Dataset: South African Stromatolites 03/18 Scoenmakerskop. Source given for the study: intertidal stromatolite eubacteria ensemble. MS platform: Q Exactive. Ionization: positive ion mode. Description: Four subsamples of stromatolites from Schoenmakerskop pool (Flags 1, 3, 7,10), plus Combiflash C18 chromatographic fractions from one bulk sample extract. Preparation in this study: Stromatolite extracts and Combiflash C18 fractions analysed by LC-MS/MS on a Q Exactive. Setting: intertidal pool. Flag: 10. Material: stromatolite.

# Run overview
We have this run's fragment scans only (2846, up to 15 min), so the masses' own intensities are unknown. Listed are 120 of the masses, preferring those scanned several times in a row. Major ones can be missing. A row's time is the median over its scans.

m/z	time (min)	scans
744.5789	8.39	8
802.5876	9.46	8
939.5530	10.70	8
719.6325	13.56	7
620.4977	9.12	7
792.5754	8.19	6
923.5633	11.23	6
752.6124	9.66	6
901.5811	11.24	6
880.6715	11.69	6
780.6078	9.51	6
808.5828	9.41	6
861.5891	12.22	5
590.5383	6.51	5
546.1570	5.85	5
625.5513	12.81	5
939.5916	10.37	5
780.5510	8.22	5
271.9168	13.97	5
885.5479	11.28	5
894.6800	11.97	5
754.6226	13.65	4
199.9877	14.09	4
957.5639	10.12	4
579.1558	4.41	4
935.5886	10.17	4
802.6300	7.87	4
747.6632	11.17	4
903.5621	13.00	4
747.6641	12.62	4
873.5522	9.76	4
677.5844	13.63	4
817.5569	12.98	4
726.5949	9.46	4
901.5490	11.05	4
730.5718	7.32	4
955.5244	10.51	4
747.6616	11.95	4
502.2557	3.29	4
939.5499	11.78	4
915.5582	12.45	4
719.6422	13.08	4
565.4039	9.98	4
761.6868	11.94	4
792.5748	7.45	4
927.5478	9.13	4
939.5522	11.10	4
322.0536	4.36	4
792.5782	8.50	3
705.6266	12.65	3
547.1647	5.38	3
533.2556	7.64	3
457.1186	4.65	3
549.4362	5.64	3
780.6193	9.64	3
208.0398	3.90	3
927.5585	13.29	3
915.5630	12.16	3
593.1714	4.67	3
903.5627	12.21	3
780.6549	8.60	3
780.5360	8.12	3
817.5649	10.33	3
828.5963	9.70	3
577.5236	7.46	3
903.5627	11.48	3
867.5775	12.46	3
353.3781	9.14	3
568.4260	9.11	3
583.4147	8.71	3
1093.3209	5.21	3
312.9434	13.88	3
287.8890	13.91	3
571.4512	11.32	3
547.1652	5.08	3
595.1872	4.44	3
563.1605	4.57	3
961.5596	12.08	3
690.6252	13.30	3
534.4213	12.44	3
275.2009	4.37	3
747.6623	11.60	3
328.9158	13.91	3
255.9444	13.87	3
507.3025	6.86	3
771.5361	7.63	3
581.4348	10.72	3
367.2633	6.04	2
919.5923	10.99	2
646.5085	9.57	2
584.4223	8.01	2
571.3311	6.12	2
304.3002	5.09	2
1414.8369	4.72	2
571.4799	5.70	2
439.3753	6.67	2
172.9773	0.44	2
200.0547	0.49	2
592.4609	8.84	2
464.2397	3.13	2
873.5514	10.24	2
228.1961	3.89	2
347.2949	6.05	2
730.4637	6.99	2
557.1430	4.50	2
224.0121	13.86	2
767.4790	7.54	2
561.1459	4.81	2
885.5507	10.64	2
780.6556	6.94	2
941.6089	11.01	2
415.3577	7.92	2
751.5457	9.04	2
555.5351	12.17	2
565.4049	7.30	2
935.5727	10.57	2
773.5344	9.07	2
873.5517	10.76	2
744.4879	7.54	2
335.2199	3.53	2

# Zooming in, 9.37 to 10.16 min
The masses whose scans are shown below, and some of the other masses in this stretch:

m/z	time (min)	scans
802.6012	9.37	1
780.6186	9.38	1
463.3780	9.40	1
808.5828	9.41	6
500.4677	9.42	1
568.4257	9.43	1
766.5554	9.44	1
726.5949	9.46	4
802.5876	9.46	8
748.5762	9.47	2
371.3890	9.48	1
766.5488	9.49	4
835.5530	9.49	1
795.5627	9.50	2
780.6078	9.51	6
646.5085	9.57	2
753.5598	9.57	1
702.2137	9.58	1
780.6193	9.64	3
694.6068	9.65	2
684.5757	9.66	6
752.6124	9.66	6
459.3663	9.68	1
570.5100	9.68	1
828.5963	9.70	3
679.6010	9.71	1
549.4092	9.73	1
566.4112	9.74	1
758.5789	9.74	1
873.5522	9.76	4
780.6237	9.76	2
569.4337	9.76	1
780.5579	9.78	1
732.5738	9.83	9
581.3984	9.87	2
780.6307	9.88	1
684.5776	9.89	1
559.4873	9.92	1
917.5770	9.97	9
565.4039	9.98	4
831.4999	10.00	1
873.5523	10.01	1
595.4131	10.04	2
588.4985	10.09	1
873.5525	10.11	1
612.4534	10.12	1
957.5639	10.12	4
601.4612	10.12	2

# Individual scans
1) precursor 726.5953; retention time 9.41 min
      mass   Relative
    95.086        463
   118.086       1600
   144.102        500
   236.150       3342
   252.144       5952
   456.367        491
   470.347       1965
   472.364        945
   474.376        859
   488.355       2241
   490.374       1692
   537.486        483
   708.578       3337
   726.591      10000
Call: Small ions: 118.086 C5H12NO2+, 95.086 C7H11+.

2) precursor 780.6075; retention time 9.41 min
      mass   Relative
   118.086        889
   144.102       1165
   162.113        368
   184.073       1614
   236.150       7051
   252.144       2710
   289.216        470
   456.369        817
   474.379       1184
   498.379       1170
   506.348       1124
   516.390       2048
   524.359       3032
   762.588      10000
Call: Small ions: 144.102 C7H14NO2+, 118.086 C5H12NO2+.

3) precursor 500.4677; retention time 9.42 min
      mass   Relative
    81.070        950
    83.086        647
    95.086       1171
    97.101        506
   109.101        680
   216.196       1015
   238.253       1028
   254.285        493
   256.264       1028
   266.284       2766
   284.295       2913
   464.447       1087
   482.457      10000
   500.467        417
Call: Tentatively the lipid Cer 30:0;O3 (C30H61NO4, [M+H]+).
Peak formulas, by exact mass:
  500.467: precursor
  482.457: C30H60NO3+ (H2O lost)
  464.447: C30H58NO2+ (2 H2O lost)
  284.295: C18H38NO+
  266.284: C18H36N+
  256.264: C16H34NO+
  254.285: C17H36N+
  238.253: C16H32N+
  216.196: C12H26NO2+
  109.101: C8H13+
  97.101: C7H13+
  95.086: C7H11+
  83.086: C6H11+
  81.070: C6H9+

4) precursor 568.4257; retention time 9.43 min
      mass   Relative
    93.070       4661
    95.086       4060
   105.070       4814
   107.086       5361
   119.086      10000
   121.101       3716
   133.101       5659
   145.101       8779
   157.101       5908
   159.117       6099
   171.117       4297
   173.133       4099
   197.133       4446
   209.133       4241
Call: Small ions: 173.133 C13H17+, 171.117 C13H15+, 159.117 C12H15+, 157.101 C12H13+, 145.101 C11H13+, 133.101 C10H13+, 121.101 C9H13+, 119.086 C9H11+, 107.086 C8H11+, 105.070 C8H9+, 95.086 C7H11+, 93.070 C7H9+.

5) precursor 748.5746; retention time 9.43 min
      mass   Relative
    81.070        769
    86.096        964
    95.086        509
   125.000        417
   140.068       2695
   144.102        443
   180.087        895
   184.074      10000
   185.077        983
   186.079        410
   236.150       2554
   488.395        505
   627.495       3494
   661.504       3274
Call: Small ions: 95.086 C7H11+, 86.096 C5H12N+, 81.070 C6H9+.

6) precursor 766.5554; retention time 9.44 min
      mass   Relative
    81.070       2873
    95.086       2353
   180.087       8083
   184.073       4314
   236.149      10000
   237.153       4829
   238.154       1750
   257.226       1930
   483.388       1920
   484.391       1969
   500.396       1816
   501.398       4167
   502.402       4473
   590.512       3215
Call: Small ions: 95.086 C7H11+, 81.070 C6H9+.

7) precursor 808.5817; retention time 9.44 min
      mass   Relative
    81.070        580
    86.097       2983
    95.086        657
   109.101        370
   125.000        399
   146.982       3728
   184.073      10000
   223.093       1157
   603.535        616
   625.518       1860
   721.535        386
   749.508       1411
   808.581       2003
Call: Tentative composition C44H84NNaO8P+. A better scan would help confirm this.
Peak formulas, by exact mass:
  808.581: precursor
  749.508: C41H75NaO8P+ (C3H9N lost)
  146.982: C2H5NaO4P+
  95.086: C7H11+
  86.097: C5H12N+
  81.070: C6H9+

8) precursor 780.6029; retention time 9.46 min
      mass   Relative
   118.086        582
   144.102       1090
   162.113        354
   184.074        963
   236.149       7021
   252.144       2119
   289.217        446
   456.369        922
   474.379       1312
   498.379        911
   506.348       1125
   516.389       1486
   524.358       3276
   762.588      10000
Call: Small ions: 144.102 C7H14NO2+, 118.086 C5H12NO2+.

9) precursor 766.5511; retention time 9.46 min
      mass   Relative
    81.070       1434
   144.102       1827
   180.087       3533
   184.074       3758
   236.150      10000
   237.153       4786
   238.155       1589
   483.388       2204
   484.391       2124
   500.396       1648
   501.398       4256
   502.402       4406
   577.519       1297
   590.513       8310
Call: Small ions: 144.102 C7H14NO2+, 81.070 C6H9+.

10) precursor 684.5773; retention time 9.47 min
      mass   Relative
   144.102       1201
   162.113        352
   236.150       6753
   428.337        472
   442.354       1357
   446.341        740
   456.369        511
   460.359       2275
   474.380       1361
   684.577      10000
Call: DGTS or DGTA betaine lipid; DGTS 30:0; C40H77NO7; [M+H]+.
Peak formulas, by exact mass:
  684.577: precursor
  474.380: C26H52NO6+
  456.369: C26H50NO5+
  442.354: C25H48NO5+
  428.337: C24H46NO5+
  236.150: C10H22NO5+
  162.113: C7H16NO3+
  144.102: C7H14NO2+

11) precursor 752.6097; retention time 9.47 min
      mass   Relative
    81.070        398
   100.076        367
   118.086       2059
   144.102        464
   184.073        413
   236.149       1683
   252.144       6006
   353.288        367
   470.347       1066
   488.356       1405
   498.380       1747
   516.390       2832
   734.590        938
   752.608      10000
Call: Small ions: 144.102 C7H14NO2+, 118.086 C5H12NO2+, 100.076 C5H10NO+, 81.070 C6H9+.

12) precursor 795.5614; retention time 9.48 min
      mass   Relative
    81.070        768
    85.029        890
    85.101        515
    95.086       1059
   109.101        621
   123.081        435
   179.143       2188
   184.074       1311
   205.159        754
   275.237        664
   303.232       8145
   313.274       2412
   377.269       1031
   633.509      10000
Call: Neutral losses: C6H10O5 to 633.509. Small ions: 109.101 C8H13+, 95.086 C7H11+, 85.101 C6H13+, 85.029 C4H5O2+, 81.070 C6H9+.

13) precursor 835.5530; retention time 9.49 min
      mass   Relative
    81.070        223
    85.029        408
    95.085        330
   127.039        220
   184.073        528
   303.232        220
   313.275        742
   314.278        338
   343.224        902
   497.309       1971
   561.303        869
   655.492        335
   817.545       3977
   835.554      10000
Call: Neutral losses: H2O to 817.545. Small ions: 127.039 C6H7O3+, 95.085 C7H11+, 85.029 C4H5O2+, 81.070 C6H9+.

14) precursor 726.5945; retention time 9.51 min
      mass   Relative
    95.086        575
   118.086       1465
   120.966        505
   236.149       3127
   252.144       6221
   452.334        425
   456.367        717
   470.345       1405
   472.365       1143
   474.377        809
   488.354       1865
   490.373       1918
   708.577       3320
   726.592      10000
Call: Small ions: 118.086 C5H12NO2+, 95.086 C7H11+.

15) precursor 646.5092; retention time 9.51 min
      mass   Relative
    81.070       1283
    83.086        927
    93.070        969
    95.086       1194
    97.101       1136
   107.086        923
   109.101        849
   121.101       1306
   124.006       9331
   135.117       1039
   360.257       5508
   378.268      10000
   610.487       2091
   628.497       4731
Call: C36H72NO6S+; most likely C36H71NO6S as [M+H]+. No structure assigned.
Peak formulas, by exact mass:
  628.497: C36H70NO5S+ (H2O lost)
  610.487: C36H68NO4S+ (2 H2O lost)
  378.268: C19H40NO4S+
  360.257: C19H38NO3S+
  135.117: C10H15+
  124.006: C2H6NO3S+
  121.101: C9H13+
  109.101: C8H13+
  107.086: C8H11+
  97.101: C7H13+
  95.086: C7H11+
  93.070: C7H9+
  83.086: C6H11+
  81.070: C6H9+
Possible structures for C36H71NO6S [M+H]+ (probability):
  CC(C)CCCCCCCCCCCC=CC(O)C(CS(=O)(=O)O)NC(=O)CC(O)CCCCCCCCCCCC(C)C (in silico), p=0.15
  CCCCCCCCCCCCCCC=CC(O)C(CS(=O)(=O)O)NC(=O)C(O)CCCCCCCCCCCCCCC, p=0.05
  not listed, p=0.80

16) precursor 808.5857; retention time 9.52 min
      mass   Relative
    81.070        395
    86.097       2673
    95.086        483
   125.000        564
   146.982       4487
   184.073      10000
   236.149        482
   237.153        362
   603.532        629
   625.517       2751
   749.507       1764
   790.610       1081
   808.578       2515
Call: Tentative composition C44H84NNaO8P+. Class: Glycerophospholipids.
Peak formulas, by exact mass:
  808.578: precursor
  749.507: C41H75NaO8P+ (C3H9N lost)
  603.532: C37H72NaO4+
  236.149: C10H22NO5+
  146.982: C2H5NaO4P+
  95.086: C7H11+
  86.097: C5H12N+

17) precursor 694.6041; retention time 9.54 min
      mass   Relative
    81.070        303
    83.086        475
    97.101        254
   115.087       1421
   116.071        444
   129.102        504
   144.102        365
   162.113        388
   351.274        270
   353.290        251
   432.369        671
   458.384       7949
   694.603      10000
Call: Small ions: 129.102 C6H13N2O+, 116.071 C5H10NO2+, 115.087 C5H11N2O+, 83.086 C6H11+.

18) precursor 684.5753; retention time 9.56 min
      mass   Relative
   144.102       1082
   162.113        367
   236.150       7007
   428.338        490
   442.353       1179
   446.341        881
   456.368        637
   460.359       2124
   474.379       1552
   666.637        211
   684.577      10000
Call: Fragments are those of a DGTS or DGTA betaine lipid. Mass fits DGTS 30:0, C40H77NO7, as [M+H]+.
Peak formulas, by exact mass:
  684.577: precursor
  474.379: C26H52NO6+
  456.368: C26H50NO5+
  442.353: C25H48NO5+
  428.338: C24H46NO5+
  236.150: C10H22NO5+
  162.113: C7H16NO3+
  144.102: C7H14NO2+

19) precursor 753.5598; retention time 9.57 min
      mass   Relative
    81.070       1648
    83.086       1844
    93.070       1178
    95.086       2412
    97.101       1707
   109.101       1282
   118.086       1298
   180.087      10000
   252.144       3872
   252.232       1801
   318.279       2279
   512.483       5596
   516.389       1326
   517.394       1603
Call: Small ions: 118.086 C5H12NO2+, 109.101 C8H13+, 97.101 C7H13+, 95.086 C7H11+, 93.070 C7H9+, 83.086 C6H11+, 81.070 C6H9+.

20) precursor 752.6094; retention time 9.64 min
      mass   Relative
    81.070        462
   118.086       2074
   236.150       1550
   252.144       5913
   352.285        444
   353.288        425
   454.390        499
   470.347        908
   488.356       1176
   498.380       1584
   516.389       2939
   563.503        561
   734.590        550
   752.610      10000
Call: Small ions: 118.086 C5H12NO2+, 81.070 C6H9+.

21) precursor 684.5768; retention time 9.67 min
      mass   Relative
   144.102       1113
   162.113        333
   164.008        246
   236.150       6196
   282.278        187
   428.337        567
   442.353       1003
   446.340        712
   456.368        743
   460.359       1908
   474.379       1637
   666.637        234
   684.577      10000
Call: Level 3: DGTS 30:0 | C40H77NO7 | [M+H]+.
Peak formulas, by exact mass:
  684.577: precursor
  474.379: C26H52NO6+
  456.368: C26H50NO5+
  442.353: C25H48NO5+
  428.337: C24H46NO5+
  236.150: C10H22NO5+
  162.113: C7H16NO3+
  144.102: C7H14NO2+

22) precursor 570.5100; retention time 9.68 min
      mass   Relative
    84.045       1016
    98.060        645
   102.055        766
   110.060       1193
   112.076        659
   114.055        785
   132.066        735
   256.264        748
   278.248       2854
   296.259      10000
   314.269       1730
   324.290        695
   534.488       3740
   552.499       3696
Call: Tentatively the lipid Cer 34:1;O4 (C34H67NO5, [M+H]+).
Peak formulas, by exact mass:
  552.499: C34H66NO4+ (H2O lost)
  534.488: C34H64NO3+ (2 H2O lost)
  324.290: C20H38NO2+
  314.269: C18H36NO3+
  296.259: C18H34NO2+
  278.248: C18H32NO+
  256.264: C16H34NO+
  132.066: C5H10NO3+
  114.055: C5H8NO2+
  112.076: C6H10NO+
  110.060: C6H8NO+
  102.055: C4H8NO2+
  98.060: C5H8NO+
  84.045: C4H6NO+

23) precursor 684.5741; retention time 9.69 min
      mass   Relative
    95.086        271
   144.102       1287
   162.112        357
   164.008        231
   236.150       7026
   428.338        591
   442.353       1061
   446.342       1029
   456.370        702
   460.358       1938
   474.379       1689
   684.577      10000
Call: Lipid: DGTS 30:0 (C40H77NO7, [M+H]+).
Peak formulas, by exact mass:
  684.577: precursor
  474.379: C26H52NO6+
  456.370: C26H50NO5+
  442.353: C25H48NO5+
  428.338: C24H46NO5+
  236.150: C10H22NO5+
  162.112: C7H16NO3+
  144.102: C7H14NO2+

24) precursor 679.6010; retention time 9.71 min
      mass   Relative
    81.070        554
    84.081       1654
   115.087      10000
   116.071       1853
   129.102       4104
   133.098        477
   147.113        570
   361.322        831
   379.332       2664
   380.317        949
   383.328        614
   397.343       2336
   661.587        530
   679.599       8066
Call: C41H79N2O5+; most likely C41H78N2O5 as [M+H]+. No structure assigned.
Peak formulas, by exact mass:
  679.599: precursor
  661.587: C41H77N2O4+ (H2O lost)
  397.343: C23H45N2O3+
  383.328: C22H43N2O3+
  380.317: C23H42NO3+
  379.332: C23H43N2O2+
  361.322: C23H41N2O+
  147.113: C6H15N2O2+
  133.098: C5H13N2O2+
  129.102: C6H13N2O+
  116.071: C5H10NO2+
  115.087: C5H11N2O+
  84.081: C5H10N+
  81.070: C6H9+
Possible structures for C41H78N2O5 [M+H]+ (probability):
  CCCCCCCCC=CCCCCCCCC(=O)OC(CCCCCCCCCCCCCCC)CC(=O)NC(CCCN)C(=O)O (in silico), p=0.10
  CCCCCCCCC=CCCCCCCCC(=O)OC(CCCCCCCCC)CCCCCCCC(=O)NC(CCCN)C(=O)O, p=0.10
  not listed, p=0.80

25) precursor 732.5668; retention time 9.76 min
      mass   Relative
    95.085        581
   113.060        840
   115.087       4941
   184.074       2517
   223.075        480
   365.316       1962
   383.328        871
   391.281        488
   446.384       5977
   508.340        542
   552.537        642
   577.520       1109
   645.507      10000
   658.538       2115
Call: Tentative composition C40H78NO10+. A better scan would help confirm this.

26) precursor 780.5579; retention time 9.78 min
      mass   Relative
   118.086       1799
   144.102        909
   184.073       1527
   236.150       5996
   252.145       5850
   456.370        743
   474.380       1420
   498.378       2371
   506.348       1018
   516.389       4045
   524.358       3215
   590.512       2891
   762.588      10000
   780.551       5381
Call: Small ions: 144.102 C7H14NO2+, 118.086 C5H12NO2+.

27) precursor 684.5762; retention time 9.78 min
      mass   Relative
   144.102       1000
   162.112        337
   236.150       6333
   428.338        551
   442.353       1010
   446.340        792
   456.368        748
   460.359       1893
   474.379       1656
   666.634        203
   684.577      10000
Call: DGTS or DGTA betaine lipid; DGTS 30:0; C40H77NO7; [M+H]+.
Peak formulas, by exact mass:
  684.577: precursor
  474.379: C26H52NO6+
  456.368: C26H50NO5+
  442.353: C25H48NO5+
  428.338: C24H46NO5+
  236.150: C10H22NO5+
  162.112: C7H16NO3+
  144.102: C7H14NO2+

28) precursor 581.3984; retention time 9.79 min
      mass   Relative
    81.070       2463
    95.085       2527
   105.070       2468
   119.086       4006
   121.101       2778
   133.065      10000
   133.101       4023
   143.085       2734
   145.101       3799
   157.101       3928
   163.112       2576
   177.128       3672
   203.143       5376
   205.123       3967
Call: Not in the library, but it fragments like Canthaxanthin (Euglenanone) (CC(C=CC=C(C)C=CC1=C(C)C(=O)CCC1(C)C)=CC=CC=C(C)C=CC=C(C)C=CC1=C(C)C(=O)CCC1(C)C) offset by +15.9949 = +O. So [M+H]+ of C40H52O3. Treat the relationship as a lead only.
Peak formulas, by exact mass:
  203.143: C14H19O+
  163.112: C11H15O+
  157.101: C12H13+
  145.101: C11H13+
  143.085: C11H11+
  133.101: C10H13+
  133.065: C9H9O+
  121.101: C9H13+
  119.086: C9H11+
  105.070: C8H9+
  95.085: C7H11+
  81.070: C6H9+

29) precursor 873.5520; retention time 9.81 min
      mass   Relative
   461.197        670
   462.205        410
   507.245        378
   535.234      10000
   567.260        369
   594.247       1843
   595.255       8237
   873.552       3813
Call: C54H73N4O6+; most likely C54H72N4O6 as [M+H]+. No structure assigned.
Peak formulas, by exact mass:
  873.552: precursor
  595.255: C34H35N4O6+
  594.247: C34H34N4O6+•
  535.234: C32H31N4O4+

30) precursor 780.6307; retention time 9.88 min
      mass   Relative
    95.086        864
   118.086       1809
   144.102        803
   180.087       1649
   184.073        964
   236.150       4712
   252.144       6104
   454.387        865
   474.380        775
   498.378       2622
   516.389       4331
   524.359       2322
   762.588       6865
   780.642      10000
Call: Small ions: 118.086 C5H12NO2+, 95.086 C7H11+.

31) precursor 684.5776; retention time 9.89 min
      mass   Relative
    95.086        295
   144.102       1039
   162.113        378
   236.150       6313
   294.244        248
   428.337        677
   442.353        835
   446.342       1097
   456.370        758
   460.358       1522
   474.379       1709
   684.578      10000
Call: [M+H]+ of DGTS 30:0, C40H77NO7 (rule-based lipid annotation).
Peak formulas, by exact mass:
  684.578: precursor
  474.379: C26H52NO6+
  456.370: C26H50NO5+
  442.353: C25H48NO5+
  428.337: C24H46NO5+
  236.150: C10H22NO5+
  162.113: C7H16NO3+
  144.102: C7H14NO2+
  95.086: C7H11+

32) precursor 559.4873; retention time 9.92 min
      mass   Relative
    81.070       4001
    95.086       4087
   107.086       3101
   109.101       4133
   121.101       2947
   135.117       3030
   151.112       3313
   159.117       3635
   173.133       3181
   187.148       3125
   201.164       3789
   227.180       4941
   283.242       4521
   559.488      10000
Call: Tentative formulas, best first: C40H63O+, score 0.85. The first would be C40H62O as [M+H]+. Under C40H63O+: fragments: 283.242 C21H31+, 227.180 C17H23+, 201.164 C15H21+, 187.148 C14H19+, 173.133 C13H17+, 159.117 C12H15+, 151.112 C10H15O+, 135.117 C10H15+, 121.101 C9H13+, 109.101 C8H13+, 107.086 C8H11+, 95.086 C7H11+, 81.070 C6H9+.

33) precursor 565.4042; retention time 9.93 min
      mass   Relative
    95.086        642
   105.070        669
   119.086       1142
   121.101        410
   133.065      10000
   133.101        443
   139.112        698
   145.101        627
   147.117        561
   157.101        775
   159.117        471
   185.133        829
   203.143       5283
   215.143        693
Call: [M+H]+, C40H52O2, CC1(C)CCC(=O)C(C)=C1C=CC(C)=CC=CC(C)=CC=CC=C(C)C=CC=C(C)C=CC1=C(C)C(=O)CCC1(C)C, Canthaxanthin (Euglenanone) [level 2].
Peak formulas, by exact mass:
  215.143: C15H19O+
  203.143: C14H19O+
  185.133: C14H17+
  159.117: C12H15+
  157.101: C12H13+
  147.117: C11H15+
  145.101: C11H13+
  139.112: C9H15O+
  133.101: C10H13+
  133.065: C9H9O+
  121.101: C9H13+
  119.086: C9H11+
  105.070: C8H9+
  95.086: C7H11+

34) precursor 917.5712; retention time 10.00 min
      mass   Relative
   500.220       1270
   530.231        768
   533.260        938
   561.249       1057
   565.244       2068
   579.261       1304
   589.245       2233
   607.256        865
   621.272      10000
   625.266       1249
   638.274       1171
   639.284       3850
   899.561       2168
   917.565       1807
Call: Neutral losses: H2O to 899.561.

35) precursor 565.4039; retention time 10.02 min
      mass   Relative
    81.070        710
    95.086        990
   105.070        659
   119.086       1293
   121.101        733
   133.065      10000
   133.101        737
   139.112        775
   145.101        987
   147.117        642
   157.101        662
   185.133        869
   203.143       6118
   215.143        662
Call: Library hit: Canthaxanthin (Euglenanone); C40H52O2; [M+H]+; CC(C=CC=C(C)C=CC1=C(C)C(=O)CCC1(C)C)=CC=CC=C(C)C=CC=C(C)C=CC1=C(C)C(=O)CCC1(C)C.
Peak formulas, by exact mass:
  215.143: C15H19O+
  203.143: C14H19O+ (piece *C=C(C)C=CC1=C(C)C(=O)CCC1(C)C)
  185.133: C14H17+
  157.101: C12H13+
  147.117: C11H15+
  145.101: C11H13+
  139.112: C9H15O+ (piece *C1=C(C)C(=O)CCC1(C)C)
  133.101: C10H13+
  133.065: C9H9O+
  121.101: C9H13+
  119.086: C9H11+
  105.070: C8H9+
  95.086: C7H11+
  81.070: C6H9+

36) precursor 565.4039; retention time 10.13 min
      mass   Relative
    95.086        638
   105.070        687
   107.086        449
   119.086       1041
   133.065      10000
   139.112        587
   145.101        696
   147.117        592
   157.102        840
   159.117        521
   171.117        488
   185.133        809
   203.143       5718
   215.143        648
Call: Level 2: Canthaxanthin (Euglenanone) | C40H52O2 | [M+H]+ | CC(C=CC=C(C)C=CC1=C(C)C(=O)CCC1(C)C)=CC=CC=C(C)C=CC=C(C)C=CC1=C(C)C(=O)CCC1(C)C.
Peak formulas, by exact mass:
  215.143: C15H19O+
  203.143: C14H19O+
  185.133: C14H17+
  171.117: C13H15+
  159.117: C12H15+
  157.102: C12H13+
  147.117: C11H15+
  145.101: C11H13+
  139.112: C9H15O+
  133.065: C9H9O+
  119.086: C9H11+
  107.086: C8H11+
  105.070: C8H9+
  95.086: C7H11+

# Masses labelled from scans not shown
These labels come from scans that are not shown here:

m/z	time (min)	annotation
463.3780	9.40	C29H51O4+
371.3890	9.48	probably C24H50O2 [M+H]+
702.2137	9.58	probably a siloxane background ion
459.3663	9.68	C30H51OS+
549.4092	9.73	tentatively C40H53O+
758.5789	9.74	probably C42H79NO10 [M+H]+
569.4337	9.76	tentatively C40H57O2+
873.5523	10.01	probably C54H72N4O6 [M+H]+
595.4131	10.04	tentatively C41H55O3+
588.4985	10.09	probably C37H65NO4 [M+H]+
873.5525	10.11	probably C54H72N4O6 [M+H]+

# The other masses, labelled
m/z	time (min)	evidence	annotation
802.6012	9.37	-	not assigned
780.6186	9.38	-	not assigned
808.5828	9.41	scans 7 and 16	tentatively C44H84NNaO8P+
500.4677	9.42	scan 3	tentatively Cer 30:0;O3, C30H61NO4 [M+H]+
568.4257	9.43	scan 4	not assigned
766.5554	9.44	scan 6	not assigned
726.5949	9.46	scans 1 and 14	not assigned
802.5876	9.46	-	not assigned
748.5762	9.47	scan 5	not assigned
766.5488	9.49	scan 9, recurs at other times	not assigned (perhaps background, or a peak's tail)
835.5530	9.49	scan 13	not assigned
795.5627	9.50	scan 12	not assigned
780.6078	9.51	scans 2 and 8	not assigned
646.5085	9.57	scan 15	probably C36H71NO6S [M+H]+
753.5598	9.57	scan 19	not assigned
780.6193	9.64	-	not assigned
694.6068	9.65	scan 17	not assigned
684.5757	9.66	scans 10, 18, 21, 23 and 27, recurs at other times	DGTS 30:0, C40H77NO7 [M+H]+ (perhaps background, or a peak's tail)
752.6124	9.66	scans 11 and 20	not assigned
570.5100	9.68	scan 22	tentatively Cer 34:1;O4, C34H67NO5 [M+H]+
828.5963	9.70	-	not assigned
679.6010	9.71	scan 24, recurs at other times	probably C41H78N2O5 [M+H]+ (perhaps background, or a peak's tail)
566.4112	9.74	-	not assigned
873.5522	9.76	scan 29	probably C54H72N4O6 [M+H]+
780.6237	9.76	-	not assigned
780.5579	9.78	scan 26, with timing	probably [M+Na]+ of the molecule that gives 758.5789 (C42H79NO10)
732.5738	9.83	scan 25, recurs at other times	tentatively C40H78NO10+ (perhaps background, or a peak's tail)
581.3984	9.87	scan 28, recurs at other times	probably C40H52O3 [M+H]+ (perhaps background, or a peak's tail)
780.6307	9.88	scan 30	not assigned
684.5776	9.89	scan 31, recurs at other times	DGTS 30:0, C40H77NO7 [M+H]+ (perhaps background, or a peak's tail)
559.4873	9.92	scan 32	not assigned
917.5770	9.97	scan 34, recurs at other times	not assigned (perhaps background, or a peak's tail)
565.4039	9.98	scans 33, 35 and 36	putatively Canthaxanthin (Euglenanone), C40H52O2 [M+H]+
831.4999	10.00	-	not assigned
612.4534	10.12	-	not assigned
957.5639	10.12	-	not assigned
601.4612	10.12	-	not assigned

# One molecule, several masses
- At 9.74 min, 2 masses probably come from one molecule, C42H79NO10: 758.5789 [M+H]+ and 780.5579 [M+Na]+.